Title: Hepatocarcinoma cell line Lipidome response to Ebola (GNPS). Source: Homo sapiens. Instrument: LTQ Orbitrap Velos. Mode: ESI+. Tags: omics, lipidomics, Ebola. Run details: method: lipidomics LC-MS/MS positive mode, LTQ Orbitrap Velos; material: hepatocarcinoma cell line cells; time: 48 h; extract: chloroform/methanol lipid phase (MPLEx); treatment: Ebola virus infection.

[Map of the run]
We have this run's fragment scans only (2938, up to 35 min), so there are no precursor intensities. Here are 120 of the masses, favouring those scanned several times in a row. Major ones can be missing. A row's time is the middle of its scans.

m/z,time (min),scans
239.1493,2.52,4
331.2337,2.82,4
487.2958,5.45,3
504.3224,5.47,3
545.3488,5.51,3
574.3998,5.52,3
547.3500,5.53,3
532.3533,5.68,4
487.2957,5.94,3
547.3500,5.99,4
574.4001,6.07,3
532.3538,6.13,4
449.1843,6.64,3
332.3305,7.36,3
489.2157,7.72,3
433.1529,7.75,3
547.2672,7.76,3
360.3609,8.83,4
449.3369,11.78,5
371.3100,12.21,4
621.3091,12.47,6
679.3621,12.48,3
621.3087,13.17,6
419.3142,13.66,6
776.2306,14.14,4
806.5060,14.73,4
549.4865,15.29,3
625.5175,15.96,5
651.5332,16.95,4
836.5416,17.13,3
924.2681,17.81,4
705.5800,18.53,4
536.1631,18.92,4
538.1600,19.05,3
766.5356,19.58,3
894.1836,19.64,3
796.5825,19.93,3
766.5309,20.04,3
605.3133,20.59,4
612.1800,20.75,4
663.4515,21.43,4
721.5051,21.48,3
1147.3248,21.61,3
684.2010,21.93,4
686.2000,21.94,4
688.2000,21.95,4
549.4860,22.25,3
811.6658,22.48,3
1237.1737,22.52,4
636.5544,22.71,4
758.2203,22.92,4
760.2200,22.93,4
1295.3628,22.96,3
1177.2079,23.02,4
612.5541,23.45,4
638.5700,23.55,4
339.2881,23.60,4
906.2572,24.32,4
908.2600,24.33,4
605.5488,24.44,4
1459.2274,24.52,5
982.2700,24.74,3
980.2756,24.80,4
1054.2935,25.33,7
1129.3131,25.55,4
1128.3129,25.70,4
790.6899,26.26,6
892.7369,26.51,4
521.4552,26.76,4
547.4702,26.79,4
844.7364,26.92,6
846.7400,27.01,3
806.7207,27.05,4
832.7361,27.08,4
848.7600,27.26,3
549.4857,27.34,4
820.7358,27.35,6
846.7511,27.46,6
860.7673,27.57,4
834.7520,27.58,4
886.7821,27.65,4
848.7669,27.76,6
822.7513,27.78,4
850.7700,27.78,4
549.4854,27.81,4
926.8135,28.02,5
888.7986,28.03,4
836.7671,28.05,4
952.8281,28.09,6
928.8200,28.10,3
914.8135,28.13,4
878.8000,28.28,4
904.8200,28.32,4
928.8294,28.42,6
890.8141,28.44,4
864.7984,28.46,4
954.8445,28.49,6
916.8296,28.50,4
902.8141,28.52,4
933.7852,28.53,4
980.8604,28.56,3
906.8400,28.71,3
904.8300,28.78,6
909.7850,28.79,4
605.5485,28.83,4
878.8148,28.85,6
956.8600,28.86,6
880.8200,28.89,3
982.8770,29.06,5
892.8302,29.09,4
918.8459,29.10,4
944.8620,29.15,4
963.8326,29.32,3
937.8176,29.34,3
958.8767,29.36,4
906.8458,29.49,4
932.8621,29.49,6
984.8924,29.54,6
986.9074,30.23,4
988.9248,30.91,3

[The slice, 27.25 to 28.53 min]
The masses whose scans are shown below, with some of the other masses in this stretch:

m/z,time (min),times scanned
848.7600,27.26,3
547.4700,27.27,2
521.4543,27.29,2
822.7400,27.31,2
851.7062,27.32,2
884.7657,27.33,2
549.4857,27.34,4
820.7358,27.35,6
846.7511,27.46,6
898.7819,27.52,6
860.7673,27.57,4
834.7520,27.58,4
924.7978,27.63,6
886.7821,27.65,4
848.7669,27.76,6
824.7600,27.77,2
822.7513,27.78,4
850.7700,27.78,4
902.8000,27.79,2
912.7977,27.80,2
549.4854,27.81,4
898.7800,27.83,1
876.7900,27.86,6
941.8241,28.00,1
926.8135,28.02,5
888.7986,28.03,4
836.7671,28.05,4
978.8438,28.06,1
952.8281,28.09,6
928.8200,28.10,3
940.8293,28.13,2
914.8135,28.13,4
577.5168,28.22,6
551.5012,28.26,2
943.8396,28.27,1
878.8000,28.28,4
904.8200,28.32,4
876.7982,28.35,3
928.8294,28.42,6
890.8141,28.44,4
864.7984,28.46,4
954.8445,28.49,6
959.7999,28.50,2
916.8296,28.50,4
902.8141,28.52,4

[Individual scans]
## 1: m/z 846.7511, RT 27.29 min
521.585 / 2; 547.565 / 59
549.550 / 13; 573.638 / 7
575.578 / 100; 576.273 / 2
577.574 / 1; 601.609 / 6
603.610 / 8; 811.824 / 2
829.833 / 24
Best ion formula, uncertain: C53H100NO6+. This scan alone may not settle the call.

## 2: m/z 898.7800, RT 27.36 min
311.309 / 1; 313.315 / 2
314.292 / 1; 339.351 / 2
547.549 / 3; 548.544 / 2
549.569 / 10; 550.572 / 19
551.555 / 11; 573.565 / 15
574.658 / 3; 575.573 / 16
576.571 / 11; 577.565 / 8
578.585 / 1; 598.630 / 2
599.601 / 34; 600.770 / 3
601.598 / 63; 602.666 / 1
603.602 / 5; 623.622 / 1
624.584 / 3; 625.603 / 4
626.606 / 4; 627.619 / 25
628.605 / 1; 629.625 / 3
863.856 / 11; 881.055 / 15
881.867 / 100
Best ion formula, uncertain: C57H104NO6+. This scan alone may not settle the call.

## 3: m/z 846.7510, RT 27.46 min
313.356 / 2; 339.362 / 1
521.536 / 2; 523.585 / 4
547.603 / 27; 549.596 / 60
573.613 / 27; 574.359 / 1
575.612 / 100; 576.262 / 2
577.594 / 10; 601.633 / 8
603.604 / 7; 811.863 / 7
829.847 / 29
Best ion formula, uncertain: C53H100NO6+.
Peaks: 575.612: C40H79O+ | 549.596: C38H77O+

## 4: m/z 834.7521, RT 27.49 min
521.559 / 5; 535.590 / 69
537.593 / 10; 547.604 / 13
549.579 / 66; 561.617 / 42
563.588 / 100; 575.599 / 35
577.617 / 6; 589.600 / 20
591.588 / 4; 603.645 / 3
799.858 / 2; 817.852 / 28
Composition C52H100NO6+; not identified further. This scan alone may not settle the call.

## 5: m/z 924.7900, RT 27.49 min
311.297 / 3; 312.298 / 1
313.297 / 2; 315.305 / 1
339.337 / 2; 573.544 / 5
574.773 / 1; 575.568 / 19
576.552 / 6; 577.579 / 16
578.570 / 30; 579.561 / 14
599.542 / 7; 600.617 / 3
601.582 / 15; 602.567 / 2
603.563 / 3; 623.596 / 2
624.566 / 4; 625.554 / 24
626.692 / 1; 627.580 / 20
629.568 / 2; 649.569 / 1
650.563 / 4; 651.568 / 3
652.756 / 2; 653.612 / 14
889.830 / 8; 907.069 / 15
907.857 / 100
Best ion formula, uncertain: C59H104NO6+. What was isolated is the M+2 isotope of that ion.

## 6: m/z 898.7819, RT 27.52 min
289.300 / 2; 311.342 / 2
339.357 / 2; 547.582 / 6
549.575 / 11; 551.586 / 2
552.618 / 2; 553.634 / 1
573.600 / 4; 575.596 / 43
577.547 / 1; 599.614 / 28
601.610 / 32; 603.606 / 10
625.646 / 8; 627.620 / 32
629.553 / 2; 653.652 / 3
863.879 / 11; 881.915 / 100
Best ion formula, uncertain: C57H104NO6+.

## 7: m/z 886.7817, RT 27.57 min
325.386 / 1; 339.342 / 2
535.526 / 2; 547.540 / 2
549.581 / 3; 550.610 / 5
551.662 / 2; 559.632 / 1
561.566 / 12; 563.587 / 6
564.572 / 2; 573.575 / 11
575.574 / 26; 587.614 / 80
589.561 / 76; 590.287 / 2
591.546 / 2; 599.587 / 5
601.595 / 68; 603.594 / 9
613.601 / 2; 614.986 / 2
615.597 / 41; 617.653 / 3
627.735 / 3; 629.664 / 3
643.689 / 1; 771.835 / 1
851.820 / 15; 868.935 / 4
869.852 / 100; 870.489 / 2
Best ion formula, uncertain: C56H104NO6+.

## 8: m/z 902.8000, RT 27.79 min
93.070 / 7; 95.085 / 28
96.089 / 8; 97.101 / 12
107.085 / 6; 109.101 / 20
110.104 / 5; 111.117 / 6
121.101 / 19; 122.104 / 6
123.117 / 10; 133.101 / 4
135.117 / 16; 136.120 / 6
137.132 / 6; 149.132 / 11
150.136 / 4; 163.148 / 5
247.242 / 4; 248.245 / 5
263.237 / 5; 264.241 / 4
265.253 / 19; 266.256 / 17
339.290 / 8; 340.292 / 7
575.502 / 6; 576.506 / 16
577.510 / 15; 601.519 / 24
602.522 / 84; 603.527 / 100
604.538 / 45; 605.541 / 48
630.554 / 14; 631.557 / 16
By mass alone: 149.132 C11H17+, 137.132 C10H17+, 135.117 C10H15+, 123.117 C9H15+, 121.101 C9H13+, 111.117 C8H15+, 109.101 C8H13+, 107.085 C8H11+, 97.101 C7H13+, 95.085 C7H11+, 93.070 C7H9+.

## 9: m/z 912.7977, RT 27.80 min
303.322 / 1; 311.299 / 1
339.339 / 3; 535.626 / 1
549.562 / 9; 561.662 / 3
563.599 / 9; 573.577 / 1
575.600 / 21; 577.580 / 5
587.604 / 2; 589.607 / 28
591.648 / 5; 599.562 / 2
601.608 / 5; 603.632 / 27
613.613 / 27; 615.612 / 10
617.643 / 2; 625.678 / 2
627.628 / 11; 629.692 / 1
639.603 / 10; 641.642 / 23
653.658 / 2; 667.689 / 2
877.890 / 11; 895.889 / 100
Best ion formula, uncertain: C58H106NO6+. Much of the strong signal is not assigned to this ion.

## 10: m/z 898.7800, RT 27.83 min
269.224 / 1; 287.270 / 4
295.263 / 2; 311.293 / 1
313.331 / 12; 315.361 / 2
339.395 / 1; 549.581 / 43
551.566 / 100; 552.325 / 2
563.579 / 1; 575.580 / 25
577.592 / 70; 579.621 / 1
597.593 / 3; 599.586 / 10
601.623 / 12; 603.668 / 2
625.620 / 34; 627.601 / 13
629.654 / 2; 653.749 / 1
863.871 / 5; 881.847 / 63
Best ion formula, uncertain: C57H104NO6+. This scan alone may not settle the call.

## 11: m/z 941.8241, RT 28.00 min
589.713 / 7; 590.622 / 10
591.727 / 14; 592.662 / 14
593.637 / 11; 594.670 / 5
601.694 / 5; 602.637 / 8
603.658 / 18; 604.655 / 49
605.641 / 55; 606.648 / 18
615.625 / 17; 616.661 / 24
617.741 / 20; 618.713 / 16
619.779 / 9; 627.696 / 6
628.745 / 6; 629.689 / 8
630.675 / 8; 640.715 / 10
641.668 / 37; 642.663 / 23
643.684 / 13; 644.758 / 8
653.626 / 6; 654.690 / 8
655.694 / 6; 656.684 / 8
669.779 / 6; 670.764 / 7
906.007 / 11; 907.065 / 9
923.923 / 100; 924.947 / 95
Best ion formula, uncertain: C59H109N2O6+. Another ion of the same compound would help confirm this.

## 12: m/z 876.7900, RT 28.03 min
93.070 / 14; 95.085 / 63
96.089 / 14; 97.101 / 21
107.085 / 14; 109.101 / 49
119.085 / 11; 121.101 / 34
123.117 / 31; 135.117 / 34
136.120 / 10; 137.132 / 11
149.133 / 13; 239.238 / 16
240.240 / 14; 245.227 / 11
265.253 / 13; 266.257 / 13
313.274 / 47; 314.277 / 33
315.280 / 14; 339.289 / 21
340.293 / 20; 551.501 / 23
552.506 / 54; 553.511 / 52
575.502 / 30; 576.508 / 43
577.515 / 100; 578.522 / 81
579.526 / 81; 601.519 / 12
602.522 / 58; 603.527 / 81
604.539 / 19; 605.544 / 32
Best ion formula, uncertain: C55H104NO6+. What was isolated is the M+2 isotope of that ion.

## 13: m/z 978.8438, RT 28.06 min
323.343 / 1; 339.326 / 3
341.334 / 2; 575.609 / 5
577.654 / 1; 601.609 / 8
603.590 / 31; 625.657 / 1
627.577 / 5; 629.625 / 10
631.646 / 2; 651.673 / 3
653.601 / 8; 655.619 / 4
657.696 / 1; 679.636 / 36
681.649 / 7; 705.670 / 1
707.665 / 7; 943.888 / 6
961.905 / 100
Best ion formula, uncertain: C63H112NO6+. This scan alone may not settle the call. Much of the strong signal is not assigned to this ion.

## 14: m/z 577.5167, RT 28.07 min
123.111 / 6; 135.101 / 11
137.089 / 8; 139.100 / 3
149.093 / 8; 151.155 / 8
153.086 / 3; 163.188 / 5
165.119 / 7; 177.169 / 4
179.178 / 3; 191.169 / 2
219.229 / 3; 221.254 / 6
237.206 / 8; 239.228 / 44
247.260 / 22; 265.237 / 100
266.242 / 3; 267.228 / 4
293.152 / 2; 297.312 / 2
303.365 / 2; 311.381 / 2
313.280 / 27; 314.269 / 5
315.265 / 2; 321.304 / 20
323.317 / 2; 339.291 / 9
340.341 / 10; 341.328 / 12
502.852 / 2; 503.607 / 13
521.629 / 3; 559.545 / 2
Composition C37H69O4+; not identified further. This scan alone may not settle the call.

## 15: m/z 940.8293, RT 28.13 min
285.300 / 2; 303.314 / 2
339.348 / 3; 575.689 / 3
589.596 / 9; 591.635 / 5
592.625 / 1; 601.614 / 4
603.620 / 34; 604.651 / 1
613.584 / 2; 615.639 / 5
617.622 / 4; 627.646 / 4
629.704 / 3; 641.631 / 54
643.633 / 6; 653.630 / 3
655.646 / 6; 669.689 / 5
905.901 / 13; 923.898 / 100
Best ion formula, uncertain: C60H110NO6+. Much of the strong signal is not assigned to this ion.

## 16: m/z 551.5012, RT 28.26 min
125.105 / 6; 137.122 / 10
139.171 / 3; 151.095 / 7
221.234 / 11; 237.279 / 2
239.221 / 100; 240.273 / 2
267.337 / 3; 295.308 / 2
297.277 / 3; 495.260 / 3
Composition C35H67O4+; not identified further. This scan alone may not settle the call.

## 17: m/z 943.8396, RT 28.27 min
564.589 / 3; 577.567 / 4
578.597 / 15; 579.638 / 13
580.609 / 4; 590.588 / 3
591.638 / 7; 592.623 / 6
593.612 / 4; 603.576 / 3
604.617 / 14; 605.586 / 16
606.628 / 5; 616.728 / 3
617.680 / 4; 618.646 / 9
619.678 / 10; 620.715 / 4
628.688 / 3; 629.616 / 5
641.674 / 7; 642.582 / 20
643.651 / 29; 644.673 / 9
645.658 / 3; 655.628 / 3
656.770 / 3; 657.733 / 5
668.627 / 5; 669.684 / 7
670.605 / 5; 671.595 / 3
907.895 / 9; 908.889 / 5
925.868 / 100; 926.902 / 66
Best ion formula, uncertain: C59H111N2O6+. Another ion of the same compound would help confirm this. Much of the strong signal is not assigned to this ion.

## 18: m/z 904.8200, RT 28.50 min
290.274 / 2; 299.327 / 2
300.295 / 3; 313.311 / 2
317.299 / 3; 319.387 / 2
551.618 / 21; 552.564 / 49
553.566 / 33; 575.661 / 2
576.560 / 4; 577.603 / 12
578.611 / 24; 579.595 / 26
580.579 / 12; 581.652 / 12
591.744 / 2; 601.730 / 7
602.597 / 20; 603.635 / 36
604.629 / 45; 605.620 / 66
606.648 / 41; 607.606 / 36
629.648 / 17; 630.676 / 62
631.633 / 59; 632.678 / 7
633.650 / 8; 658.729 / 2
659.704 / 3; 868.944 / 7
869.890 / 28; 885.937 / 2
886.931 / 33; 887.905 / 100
Best ion formula, uncertain: C57H108NO6+. What was isolated is the M+2 isotope of that ion.

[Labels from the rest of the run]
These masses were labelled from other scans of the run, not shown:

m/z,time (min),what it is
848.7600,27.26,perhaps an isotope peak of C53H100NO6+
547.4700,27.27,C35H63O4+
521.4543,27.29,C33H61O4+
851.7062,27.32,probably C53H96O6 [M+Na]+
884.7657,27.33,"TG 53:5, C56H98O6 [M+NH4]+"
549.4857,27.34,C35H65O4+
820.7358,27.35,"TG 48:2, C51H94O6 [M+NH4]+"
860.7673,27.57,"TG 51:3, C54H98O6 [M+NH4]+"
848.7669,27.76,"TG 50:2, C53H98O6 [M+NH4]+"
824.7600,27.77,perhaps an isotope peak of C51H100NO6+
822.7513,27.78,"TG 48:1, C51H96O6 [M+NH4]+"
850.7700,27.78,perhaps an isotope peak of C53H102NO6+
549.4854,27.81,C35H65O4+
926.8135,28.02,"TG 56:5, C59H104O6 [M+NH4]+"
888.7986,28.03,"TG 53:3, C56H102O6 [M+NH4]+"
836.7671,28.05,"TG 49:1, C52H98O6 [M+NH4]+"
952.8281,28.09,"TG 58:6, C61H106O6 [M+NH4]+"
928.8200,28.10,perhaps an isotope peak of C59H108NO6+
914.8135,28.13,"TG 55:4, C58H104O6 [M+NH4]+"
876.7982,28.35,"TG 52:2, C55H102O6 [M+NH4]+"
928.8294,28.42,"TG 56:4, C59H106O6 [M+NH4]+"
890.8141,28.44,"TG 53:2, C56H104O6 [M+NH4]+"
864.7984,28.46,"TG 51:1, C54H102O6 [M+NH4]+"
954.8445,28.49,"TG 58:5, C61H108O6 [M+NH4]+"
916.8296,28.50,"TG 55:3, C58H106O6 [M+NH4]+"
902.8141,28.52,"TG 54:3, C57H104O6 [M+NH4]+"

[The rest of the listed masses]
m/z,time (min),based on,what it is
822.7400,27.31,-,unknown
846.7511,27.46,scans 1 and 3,tentatively C53H100NO6+
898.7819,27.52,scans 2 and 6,tentatively C57H104NO6+
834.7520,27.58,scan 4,probably C52H100NO6+
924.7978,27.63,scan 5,perhaps an isotope peak of C59H104NO6+
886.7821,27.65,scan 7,tentatively C56H104NO6+
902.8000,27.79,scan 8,unknown
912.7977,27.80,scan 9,tentatively C58H106NO6+ (the spectrum may be mixed)
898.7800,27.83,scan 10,tentatively C57H104NO6+
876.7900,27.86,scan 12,perhaps an isotope peak of C55H104NO6+
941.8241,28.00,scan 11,tentatively C59H109N2O6+
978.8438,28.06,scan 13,tentatively C63H112NO6+ (the spectrum may be mixed)
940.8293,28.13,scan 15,tentatively C60H110NO6+ (the spectrum may be mixed)
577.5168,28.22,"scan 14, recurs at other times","probably C37H69O4+ (perhaps background, or a peak's tail)"
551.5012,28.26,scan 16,probably C35H67O4+
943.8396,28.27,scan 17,tentatively C59H111N2O6+ (the spectrum may be mixed)
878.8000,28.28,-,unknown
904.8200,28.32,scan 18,perhaps an isotope peak of C57H108NO6+
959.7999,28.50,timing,probably [M+Na]+ of the molecule that gives 954.8445 (TG 58:5)

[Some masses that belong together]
- At 28.49 min, 2 masses probably come from one molecule, TG 58:5 (C61H108O6): 954.8445 [M+NH4]+ and 959.7999 [M+Na]+.